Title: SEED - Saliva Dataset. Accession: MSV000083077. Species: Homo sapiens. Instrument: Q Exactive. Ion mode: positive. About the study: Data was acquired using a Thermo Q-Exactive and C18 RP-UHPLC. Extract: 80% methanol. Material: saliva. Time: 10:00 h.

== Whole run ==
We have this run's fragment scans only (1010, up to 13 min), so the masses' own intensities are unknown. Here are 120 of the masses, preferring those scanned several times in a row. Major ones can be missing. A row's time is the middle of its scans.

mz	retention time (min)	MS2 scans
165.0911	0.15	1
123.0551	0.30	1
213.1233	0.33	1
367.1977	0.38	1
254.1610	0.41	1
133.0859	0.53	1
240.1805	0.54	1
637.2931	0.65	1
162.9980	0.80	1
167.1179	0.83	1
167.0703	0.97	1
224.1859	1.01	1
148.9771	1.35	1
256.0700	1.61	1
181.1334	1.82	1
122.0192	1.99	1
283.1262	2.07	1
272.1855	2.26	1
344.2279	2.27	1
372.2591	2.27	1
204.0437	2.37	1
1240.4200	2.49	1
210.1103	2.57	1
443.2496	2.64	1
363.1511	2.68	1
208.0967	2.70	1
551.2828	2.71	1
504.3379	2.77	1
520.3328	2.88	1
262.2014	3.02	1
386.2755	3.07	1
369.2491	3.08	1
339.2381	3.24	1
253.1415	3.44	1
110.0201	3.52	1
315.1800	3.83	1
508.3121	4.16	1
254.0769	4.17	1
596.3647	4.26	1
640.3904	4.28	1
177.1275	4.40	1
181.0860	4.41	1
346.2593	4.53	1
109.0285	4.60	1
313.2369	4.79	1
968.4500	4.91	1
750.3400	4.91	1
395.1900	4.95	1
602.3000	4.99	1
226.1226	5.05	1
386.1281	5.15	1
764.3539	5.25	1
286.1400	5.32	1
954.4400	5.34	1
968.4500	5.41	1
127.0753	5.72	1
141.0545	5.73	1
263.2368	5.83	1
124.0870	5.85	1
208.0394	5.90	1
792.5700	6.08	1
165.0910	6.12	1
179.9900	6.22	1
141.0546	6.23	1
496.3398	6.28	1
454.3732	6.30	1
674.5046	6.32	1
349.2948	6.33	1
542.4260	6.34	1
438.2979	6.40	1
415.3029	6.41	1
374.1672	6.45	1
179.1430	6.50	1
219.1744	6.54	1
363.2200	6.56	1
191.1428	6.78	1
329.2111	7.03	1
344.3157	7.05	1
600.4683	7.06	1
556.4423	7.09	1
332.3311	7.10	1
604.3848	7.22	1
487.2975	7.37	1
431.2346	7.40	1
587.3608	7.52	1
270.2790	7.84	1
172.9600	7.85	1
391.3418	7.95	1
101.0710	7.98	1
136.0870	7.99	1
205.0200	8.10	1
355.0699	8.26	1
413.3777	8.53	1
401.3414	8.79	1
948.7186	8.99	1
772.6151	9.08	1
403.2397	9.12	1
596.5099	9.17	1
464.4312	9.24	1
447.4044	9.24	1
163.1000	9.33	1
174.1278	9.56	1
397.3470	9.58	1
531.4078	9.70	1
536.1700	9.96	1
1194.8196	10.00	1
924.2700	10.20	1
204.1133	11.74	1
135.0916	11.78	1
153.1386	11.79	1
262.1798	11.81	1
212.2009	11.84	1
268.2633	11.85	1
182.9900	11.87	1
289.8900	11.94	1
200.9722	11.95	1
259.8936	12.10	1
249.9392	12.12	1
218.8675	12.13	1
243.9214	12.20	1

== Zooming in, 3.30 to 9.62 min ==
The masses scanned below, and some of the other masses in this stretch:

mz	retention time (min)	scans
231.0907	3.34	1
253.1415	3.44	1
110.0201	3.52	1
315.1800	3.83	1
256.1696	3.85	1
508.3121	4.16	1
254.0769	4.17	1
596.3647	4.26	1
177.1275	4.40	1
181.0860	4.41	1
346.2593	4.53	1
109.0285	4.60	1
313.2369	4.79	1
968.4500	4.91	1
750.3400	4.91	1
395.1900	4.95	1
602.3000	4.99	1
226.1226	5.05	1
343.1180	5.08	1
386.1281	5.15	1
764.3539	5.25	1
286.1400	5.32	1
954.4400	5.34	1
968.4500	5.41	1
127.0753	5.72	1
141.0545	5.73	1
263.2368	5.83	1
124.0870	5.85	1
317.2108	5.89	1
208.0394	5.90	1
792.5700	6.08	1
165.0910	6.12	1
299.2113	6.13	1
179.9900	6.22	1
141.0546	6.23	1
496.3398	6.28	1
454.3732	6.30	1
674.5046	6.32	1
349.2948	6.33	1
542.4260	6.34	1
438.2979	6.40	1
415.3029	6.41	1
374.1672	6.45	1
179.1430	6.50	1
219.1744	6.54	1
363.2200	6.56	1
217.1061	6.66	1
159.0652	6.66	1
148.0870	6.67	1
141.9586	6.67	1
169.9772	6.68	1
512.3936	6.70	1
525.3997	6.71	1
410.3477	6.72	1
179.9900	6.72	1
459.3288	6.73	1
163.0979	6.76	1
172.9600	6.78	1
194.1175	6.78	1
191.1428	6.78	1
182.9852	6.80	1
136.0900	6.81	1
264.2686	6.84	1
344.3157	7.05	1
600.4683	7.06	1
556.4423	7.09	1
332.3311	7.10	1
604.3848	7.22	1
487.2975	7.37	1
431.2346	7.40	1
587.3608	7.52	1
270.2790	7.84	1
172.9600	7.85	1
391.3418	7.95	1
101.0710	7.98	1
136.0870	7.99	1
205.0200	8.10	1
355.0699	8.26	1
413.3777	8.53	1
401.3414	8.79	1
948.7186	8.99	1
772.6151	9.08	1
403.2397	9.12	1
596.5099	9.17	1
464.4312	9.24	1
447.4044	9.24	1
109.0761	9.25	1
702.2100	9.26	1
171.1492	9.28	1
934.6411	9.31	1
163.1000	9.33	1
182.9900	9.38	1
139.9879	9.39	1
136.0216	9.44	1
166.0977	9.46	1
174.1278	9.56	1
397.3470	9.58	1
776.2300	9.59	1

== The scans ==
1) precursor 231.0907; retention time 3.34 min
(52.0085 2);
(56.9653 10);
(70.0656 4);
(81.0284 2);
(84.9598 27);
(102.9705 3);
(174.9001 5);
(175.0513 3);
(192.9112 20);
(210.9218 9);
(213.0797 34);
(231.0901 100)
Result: Neutral losses: H2O to 213.0797. Low-mass fragments fit 70.0656 C4H8N+.

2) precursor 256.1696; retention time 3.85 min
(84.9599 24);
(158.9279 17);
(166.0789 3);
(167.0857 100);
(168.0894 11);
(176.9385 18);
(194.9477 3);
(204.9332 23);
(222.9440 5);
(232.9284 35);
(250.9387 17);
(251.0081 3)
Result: The ion is C17H22NO+. Some main peaks are unassigned, so the spectrum may be mixed.

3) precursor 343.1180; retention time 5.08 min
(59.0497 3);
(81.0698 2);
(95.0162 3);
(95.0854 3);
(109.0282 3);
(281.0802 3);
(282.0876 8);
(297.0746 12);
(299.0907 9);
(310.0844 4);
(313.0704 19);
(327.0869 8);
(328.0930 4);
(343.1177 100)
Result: Fragments: 327.0869 C18H15O6+, 313.0704 C17H13O6+, 299.0907 C17H15O5+. Likely formula C19H18O6 ([M+H]+, ion C19H19O6+). Confidence 0.96. Class: Flavonoids.
Chance of each structure for C19H18O6 [M+H]+: 11% zapotin, COc1cccc(OC)c1-c1cc(=O)c2c(OC)c(OC)ccc2o1; 89% other

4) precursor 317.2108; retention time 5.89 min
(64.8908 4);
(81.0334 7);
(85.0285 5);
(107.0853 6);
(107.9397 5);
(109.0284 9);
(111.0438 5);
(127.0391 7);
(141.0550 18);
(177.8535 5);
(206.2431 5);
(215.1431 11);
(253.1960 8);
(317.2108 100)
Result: Neutral losses: CH2O2 + H2O to 253.1960. Assigned product ions: 253.1960 C19H25+, 215.1431 C15H19O+, 141.0550 C7H9O3+, 127.0391 C6H7O3+, 109.0284 C6H5O2+, 81.0334 C5H5O+. Ion formula probably C20H29O3+. Confidence 0.81.

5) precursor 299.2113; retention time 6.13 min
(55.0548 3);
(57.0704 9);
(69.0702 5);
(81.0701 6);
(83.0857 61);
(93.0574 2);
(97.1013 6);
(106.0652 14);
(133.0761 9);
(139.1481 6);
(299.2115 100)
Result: Fragment formulas: 106.0652 C7H8N+, 83.0857 C6H11+, 57.0704 C4H9+. Likely CC1CCC(C(C)C)C(C(=O)Nc2ccc(CC#N)cc2)C1 (C19H26N2O, [M+H]+). Confidence 0.72. Class: Benzene and substituted derivatives.
Chance of each structure for C19H26N2O [M+H]+: 72% CC1CCC(C(C)C)C(C(=O)Nc2ccc(CC#N)cc2)C1; 28% other

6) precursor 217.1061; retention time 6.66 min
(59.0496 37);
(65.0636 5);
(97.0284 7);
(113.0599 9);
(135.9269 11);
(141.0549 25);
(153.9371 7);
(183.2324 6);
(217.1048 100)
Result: Low-mass fragments fit 141.0549 C7H9O3+, 113.0599 C6H9O2+, 97.0284 C5H5O2+, 59.0496 C3H7O+.

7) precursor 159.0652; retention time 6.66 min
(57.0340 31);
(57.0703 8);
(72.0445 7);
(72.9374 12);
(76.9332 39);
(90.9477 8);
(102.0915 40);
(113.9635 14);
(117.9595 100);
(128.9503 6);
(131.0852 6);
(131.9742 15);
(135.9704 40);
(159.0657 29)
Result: Ion formula probably C7H11O4+. This scan alone may not settle the call. Some main peaks are unassigned, so the spectrum may be mixed.

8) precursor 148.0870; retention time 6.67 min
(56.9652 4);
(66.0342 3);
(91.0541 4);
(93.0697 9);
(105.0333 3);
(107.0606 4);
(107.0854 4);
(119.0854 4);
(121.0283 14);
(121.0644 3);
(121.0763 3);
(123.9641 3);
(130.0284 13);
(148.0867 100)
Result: Neutral losses: HCN to 121.0763. Ion formula probably C8H10N3+.

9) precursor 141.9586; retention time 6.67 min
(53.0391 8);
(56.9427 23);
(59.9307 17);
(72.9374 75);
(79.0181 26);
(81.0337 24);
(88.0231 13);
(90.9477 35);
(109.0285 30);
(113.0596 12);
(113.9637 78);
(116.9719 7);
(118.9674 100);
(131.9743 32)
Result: Likely inorganic or metal-containing ion. Confidence 0.80.

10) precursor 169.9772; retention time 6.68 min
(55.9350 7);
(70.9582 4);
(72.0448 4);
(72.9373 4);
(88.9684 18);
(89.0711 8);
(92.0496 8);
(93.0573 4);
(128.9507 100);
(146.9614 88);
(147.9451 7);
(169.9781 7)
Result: Likely inorganic or metal-containing ion. Confidence 0.80.

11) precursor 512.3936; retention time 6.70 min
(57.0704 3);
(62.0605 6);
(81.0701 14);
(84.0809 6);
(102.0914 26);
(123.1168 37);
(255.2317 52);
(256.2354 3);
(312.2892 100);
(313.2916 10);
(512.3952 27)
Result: Fragments: 312.2892 C19H38NO2+, 255.2317 C16H31O2+, 123.1168 C9H15+, 102.0914 C5H12NO+. Likely formula C29H53NO6 ([M+H]+, ion C29H54NO6+). Confidence 0.76.
Chance of each structure for C29H53NO6 [M+H]+: 17% CCCCCCCCCCCCCC(=O)OCCN1C(C)(C)CC(OC(=O)CCC(=O)O)CC1(C)C (in silico); 83% other

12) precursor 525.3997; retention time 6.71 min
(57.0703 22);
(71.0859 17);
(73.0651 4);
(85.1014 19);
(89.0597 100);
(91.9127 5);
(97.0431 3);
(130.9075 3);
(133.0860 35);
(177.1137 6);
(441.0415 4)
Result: Peaks explained: 133.0860 C6H13O3+, 89.0597 C4H9O2+, 85.1014 C6H13+, 71.0859 C5H11+, 57.0703 C4H9+. Tentatively CCCCCCCCCCCOCCOCCOCCOCCOCCOCCOCCOCCO or a related isomer (C27H56O9, [M+H]+). Confidence 0.55. Class: Organooxygen compounds.

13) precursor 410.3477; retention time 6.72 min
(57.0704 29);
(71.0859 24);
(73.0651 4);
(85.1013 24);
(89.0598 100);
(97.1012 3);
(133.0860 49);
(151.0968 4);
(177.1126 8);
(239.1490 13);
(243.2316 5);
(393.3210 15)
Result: Neutral losses: NH3 to 393.3210. Fragment formulas: 393.3210 C21H45O6+, 85.1013 C6H13+, 71.0859 C5H11+, 57.0704 C4H9+. Tentatively 2-[2-[2-[2-(2-undecoxyethoxy)ethoxy]ethoxy]ethoxy]ethanol, CCCCCCCCCCCOCCOCCOCCOCCOCCO or a related isomer (C21H44O6, [M+NH4]+). Confidence 0.58. Class: Organooxygen compounds.

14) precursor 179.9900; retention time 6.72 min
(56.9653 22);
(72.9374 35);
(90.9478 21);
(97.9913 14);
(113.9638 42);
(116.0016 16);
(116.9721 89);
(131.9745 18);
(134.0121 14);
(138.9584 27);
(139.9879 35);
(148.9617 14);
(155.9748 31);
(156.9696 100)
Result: Likely inorganic or metal-containing ion. Confidence 0.80.

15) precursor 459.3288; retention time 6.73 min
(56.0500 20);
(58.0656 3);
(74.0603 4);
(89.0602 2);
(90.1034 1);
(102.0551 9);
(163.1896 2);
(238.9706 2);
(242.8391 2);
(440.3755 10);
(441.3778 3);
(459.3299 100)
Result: The ion is C23H48NaO7+. Another ion of the same compound would help confirm this.

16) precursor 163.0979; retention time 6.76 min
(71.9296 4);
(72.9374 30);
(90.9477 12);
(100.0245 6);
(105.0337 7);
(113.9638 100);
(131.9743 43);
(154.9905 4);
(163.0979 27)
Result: Ion formula probably C8H11N4+. This spectrum alone may not be enough to confirm it. Some main peaks are unassigned, so the spectrum may be mixed.

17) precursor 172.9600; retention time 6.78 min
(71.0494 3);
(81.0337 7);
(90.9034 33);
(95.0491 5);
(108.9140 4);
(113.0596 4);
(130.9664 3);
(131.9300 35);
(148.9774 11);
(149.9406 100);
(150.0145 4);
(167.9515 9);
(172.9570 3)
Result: Likely inorganic or metal-containing ion. Confidence 0.80.

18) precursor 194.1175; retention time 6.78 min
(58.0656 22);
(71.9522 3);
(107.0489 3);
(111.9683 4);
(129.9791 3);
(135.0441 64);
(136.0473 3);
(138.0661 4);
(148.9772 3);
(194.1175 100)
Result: Neutral losses: C3H9N to 135.0441. The ion is C11H16NO2+. This scan alone may not settle the call. Confidence 0.97.
Chance of each structure for C11H16NO2 [M]+: 47% (4-carboxyphenyl)methyl-trimethylazanium, C[N+](C)(C)Cc1ccc(C(=O)O)cc1; 53% other

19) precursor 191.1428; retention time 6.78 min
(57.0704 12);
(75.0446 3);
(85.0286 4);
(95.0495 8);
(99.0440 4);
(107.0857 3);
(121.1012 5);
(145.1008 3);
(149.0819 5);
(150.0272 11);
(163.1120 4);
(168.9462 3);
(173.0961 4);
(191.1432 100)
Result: Neutral losses: C2H4 to 163.1120, C2H6O to 145.1008. Assigned ions: 163.1120 C11H15O+, 145.1008 C11H13+, 121.1012 C9H13+, 107.0857 C8H11+, 95.0495 C6H7O+, 57.0704 C4H9+. The ion is C13H19O+.

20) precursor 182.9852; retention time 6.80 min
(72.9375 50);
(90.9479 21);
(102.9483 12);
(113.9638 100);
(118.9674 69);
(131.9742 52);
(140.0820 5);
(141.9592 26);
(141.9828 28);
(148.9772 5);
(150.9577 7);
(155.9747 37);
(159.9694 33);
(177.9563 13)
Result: Likely inorganic or metal-containing ion. Confidence 0.80.

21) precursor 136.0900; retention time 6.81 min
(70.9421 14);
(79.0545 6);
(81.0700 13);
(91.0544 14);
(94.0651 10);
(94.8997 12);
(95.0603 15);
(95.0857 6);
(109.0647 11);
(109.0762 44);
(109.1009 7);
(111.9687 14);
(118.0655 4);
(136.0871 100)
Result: Low-mass fragments fit 109.0647 C7H9O+, 95.0857 C7H11+, 91.0544 C7H7+, 81.0700 C6H9+, 79.0545 C6H7+. Often a marker: 91.0544 (benzyl or tropylium); isomers are possible.

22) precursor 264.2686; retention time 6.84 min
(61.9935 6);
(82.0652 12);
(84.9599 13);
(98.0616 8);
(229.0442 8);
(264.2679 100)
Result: Ion formula probably C18H34N+.

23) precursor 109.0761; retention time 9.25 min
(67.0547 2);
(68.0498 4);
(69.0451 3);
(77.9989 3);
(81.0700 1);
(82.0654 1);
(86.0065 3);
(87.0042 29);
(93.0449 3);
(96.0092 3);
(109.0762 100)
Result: Likely formula C6H8N2 ([M+H]+, ion C6H9N2+).

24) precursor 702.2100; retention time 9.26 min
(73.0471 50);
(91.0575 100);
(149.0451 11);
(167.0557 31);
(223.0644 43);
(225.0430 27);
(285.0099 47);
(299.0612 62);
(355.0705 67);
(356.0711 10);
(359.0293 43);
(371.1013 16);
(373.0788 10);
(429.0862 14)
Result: Likely siloxane background ion. Confidence 0.95.

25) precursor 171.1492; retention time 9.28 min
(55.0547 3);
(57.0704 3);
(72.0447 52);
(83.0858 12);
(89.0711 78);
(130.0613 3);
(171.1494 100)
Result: Peaks explained: 89.0711 C3H9N2O+, 83.0858 C6H11+, 72.0447 C3H6NO+, 57.0704 C4H9+, 55.0547 C4H7+. Likely formula C9H18N2O ([M+H]+, ion C9H19N2O+). Confidence 0.90.
Chance of each structure for C9H18N2O [M+H]+: 23% 3-Cyclohexyl-1,1-dimethylurea, CN(C)C(=O)NC1CCCCC1; 77% other

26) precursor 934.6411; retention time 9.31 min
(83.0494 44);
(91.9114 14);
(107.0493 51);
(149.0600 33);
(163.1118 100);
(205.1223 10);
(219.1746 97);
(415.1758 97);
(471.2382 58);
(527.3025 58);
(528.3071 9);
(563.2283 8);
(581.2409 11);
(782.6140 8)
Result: Fragments: 471.2382 C27H35O7+, 415.1758 C23H27O7+, 219.1746 C15H23O+, 163.1118 C11H15O+. [M+NH4]+ of C56H84O10; best candidate, uncertain: CC(C)(C)c1cc(CCC(=O)OCC(CO)(COC(=O)CCc2cc(C(C)(C)C)c(O)c(C(C)(C)C)c2)COC(=O)CCc2cc(C(C)(C)C)c(O)c(C(C)(C)C)c2)cc(C(C)(C)C)c1O. Confidence 0.65. Class: Benzene and substituted derivatives.
Chance of each structure for C56H84O10 [M+NH4]+: 65% CC(C)(C)c1cc(CCC(=O)OCC(CO)(COC(=O)CCc2cc(C(C)(C)C)c(O)c(C(C)(C)C)c2)COC(=O)CCc2cc(C(C)(C)C)c(O)c(C(C)(C)C)c2)cc(C(C)(C)C)c1O; 35% other

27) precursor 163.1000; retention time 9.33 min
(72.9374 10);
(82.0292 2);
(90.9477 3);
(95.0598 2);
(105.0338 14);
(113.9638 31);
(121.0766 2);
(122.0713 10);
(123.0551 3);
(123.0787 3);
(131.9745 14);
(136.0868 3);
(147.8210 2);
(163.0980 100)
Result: Low-mass fragments fit 121.0766 C7H9N2+.

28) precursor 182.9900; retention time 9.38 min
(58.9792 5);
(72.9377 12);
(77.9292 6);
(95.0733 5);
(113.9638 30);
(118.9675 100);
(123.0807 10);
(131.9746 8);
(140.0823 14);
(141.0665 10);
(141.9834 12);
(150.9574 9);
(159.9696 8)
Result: Likely inorganic or metal-containing ion. Confidence 0.80.

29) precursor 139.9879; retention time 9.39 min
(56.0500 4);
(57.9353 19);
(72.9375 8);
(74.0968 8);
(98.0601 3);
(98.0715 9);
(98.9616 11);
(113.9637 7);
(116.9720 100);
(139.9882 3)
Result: Likely nickel adduct ion: NiC4H6N2+. Confidence 0.60.

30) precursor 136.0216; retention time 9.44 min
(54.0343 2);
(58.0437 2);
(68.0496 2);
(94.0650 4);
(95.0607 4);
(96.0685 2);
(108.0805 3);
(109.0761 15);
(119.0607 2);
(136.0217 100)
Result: Ion formula probably C7H6NS+.

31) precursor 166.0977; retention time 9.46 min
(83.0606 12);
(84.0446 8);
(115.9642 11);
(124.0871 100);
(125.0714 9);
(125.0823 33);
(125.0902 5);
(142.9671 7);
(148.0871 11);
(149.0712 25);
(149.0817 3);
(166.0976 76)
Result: Neutral losses: NH3 to 149.0712, H2O to 148.0871, C2H2O to 124.0871. Fragment formulas: 149.0712 C8H9N2O+, 124.0871 C6H10N3+. Likely formula C8H11N3O ([M+H]+, ion C8H12N3O+). Confidence 0.86.
Chance of each structure for C8H11N3O [M+H]+: 9% N-(2,5-dimethylpyrimidin-4-yl)acetamide, CC(=O)Nc1nc(C)ncc1C (in silico); 4% CC(=O)Nc1cnc(C)nc1C (in silico); 4% CC(=O)Nc1nc(C)cnc1C (in silico); 83% other

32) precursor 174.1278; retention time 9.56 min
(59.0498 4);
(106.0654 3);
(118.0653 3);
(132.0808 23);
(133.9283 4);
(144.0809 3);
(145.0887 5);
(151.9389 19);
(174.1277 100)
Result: Neutral losses: C3H6 to 132.0808, C4H8 to 118.0653, C5H8 to 106.0654. Fragments: 144.0809 C10H10N+, 132.0808 C9H10N+, 106.0654 C7H8N+. Likely 2,2,4-Trimethyl-1,2-dihydroquinoline, CC1=CC(C)(C)Nc2ccccc21 (C12H15N, [M+H]+). Confidence 0.79.
Chance of each structure for C12H15N [M+H]+: 79% 2,2,4-Trimethyl-1,2-dihydroquinoline, CC1=CC(C)(C)Nc2ccccc21; 21% other

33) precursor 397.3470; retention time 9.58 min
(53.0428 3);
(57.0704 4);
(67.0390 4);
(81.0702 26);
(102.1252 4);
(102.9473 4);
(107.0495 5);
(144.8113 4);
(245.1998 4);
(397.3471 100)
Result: Peaks explained: 107.0495 C7H7O+, 81.0702 C6H9+, 57.0704 C4H9+. Ion formula probably C28H45O+. Confidence 0.51.
Chance of each structure for C28H44O [M+H]+: 14% CCCCC1CCC(C2CCC3CC(c4ccc(OCC)cc4)CCC3C2)CC1; 4% CCCCCCOc1ccc(C(CC2CC=CCC2)C2CCC(CC)CC2)cc1; 3% CCCCCC1CCC(C(CC2CC=CCC2)c2ccc(OCCC)cc2)CC1; 79% other

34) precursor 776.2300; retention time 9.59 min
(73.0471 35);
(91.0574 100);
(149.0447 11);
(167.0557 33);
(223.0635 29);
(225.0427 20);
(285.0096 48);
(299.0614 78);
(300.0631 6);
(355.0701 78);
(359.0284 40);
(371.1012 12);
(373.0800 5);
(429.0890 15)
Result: Likely siloxane background ion. Confidence 0.95.

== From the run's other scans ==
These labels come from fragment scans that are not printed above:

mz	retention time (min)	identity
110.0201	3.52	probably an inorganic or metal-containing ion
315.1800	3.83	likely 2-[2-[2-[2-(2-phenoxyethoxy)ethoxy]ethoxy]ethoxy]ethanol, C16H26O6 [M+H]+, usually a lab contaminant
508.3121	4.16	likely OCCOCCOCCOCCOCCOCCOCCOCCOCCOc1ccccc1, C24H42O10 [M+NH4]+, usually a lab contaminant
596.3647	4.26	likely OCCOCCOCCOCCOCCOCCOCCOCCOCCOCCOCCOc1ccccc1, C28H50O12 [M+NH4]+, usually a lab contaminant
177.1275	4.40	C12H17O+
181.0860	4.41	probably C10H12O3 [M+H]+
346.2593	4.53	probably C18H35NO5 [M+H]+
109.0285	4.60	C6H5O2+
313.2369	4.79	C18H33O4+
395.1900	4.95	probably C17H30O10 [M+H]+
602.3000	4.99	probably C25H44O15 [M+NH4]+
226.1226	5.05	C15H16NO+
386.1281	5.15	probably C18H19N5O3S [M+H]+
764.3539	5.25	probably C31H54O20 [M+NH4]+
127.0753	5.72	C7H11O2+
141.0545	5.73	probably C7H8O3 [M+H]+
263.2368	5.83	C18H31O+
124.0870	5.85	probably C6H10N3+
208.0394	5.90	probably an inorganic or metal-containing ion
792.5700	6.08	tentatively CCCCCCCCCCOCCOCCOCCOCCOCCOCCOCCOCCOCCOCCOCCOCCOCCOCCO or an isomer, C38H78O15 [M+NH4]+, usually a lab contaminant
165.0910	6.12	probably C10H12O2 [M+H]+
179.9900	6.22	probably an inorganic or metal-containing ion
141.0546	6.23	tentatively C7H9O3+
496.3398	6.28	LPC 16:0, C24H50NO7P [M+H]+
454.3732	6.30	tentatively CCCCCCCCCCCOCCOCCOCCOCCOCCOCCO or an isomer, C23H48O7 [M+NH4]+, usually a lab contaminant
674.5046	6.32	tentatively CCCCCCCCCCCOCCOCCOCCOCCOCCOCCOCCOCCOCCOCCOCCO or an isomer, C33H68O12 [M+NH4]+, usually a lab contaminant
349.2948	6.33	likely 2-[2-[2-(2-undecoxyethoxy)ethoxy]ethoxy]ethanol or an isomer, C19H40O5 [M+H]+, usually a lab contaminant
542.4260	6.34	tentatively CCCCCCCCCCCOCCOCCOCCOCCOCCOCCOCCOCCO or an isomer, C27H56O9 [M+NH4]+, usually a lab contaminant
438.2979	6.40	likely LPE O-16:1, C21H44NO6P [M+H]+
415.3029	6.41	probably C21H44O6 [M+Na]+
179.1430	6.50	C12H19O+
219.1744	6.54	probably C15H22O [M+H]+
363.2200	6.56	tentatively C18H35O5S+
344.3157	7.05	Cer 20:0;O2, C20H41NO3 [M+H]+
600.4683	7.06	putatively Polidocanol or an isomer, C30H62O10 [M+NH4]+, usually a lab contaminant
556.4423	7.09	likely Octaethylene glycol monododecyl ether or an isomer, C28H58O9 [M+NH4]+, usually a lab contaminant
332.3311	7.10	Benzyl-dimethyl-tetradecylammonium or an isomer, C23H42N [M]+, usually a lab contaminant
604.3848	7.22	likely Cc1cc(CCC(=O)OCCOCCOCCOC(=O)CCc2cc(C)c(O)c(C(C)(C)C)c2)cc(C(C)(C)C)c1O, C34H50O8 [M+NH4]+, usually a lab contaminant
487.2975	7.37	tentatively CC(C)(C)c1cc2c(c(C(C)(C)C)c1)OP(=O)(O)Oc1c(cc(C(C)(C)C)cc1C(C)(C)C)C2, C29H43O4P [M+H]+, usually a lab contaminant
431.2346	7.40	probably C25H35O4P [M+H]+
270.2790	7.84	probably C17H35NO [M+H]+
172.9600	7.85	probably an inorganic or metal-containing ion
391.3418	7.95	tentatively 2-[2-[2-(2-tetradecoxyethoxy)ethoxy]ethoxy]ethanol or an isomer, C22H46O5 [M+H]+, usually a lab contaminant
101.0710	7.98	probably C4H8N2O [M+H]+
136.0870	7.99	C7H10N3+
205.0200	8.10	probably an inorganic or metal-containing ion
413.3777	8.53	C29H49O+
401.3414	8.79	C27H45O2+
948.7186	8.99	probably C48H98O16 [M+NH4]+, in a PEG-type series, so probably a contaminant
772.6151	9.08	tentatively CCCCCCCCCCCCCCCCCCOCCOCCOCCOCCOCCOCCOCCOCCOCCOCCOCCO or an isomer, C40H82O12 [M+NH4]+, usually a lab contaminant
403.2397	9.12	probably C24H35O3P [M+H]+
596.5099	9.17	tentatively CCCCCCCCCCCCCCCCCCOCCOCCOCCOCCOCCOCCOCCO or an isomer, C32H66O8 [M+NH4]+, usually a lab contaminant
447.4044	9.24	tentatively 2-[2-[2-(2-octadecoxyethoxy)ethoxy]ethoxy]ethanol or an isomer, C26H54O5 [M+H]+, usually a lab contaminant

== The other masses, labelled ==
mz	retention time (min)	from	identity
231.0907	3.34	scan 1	unknown
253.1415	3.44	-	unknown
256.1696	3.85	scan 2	probably C17H22NO+ (the spectrum may be mixed)
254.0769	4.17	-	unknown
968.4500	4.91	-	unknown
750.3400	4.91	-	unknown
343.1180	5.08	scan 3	probably C19H18O6 [M+H]+
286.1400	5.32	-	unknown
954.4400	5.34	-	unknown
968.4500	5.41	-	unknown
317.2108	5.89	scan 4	tentatively C20H29O3+
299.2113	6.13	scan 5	likely CC1CCC(C(C)C)C(C(=O)Nc2ccc(CC#N)cc2)C1, C19H26N2O [M+H]+
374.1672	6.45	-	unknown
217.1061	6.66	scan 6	unknown
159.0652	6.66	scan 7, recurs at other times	tentatively C7H11O4+ (the spectrum may be mixed) (perhaps background, or a peak's tail)
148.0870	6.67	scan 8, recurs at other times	tentatively C8H10N3+ (perhaps background, or a peak's tail)
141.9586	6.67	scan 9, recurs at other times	probably an inorganic or metal-containing ion (perhaps background, or a peak's tail)
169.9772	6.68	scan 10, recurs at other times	probably an inorganic or metal-containing ion (perhaps background, or a peak's tail)
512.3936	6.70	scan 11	probably C29H53NO6 [M+H]+
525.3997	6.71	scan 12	tentatively CCCCCCCCCCCOCCOCCOCCOCCOCCOCCOCCOCCO or an isomer, C27H56O9 [M+H]+, usually a lab contaminant
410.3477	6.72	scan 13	tentatively 2-[2-[2-[2-(2-undecoxyethoxy)ethoxy]ethoxy]ethoxy]ethanol or an isomer, C21H44O6 [M+NH4]+, usually a lab contaminant
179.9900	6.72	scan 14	probably an inorganic or metal-containing ion
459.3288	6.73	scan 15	probably C23H48NaO7+
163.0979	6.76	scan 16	tentatively C8H11N4+ (the spectrum may be mixed)
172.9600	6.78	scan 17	probably an inorganic or metal-containing ion
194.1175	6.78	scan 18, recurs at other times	probably C11H16NO2+ (perhaps background, or a peak's tail)
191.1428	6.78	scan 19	probably C13H19O+
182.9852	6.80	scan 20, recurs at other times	probably an inorganic or metal-containing ion (perhaps background, or a peak's tail)
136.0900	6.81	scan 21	unknown
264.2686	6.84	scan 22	tentatively C18H34N+
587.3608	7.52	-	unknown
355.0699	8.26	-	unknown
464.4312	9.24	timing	probably [M+NH4]+ of the molecule that gives 447.4044 (C26H54O5), usually a lab contaminant
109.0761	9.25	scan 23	probably C6H8N2 [M+H]+
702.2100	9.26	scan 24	probably a siloxane background ion
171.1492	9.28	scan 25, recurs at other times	probably C9H18N2O [M+H]+ (perhaps background, or a peak's tail)
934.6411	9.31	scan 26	tentatively CC(C)(C)c1cc(CCC(=O)OCC(CO)(COC(=O)CCc2cc(C(C)(C)C)c(O)c(C(C)(C)C)c2)COC(=O)CCc2cc(C(C)(C)C)c(O)c(C(C)(C)C)c2)cc(C(C)(C)C)c1O, C56H84O10 [M+NH4]+, usually a lab contaminant
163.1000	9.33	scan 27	unknown
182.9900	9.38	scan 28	probably an inorganic or metal-containing ion
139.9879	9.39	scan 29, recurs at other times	probably a nickel adduct ion (perhaps background, or a peak's tail)
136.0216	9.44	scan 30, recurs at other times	tentatively C7H6NS+ (perhaps background, or a peak's tail)
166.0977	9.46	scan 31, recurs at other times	probably C8H11N3O [M+H]+ (perhaps background, or a peak's tail)
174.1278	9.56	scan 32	likely 2,2,4-Trimethyl-1,2-dihydroquinoline, C12H15N [M+H]+, usually a lab contaminant
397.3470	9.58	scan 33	tentatively C28H45O+
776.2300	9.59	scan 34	probably a siloxane background ion

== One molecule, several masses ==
- At 9.24 min, 2 masses probably come from one molecule, tentatively 2-[2-[2-(2-octadecoxyethoxy)ethoxy]ethoxy]ethanol or an isomer (C26H54O5), usually a lab contaminant: 447.4044 [M+H]+ and 464.4312 [M+NH4]+.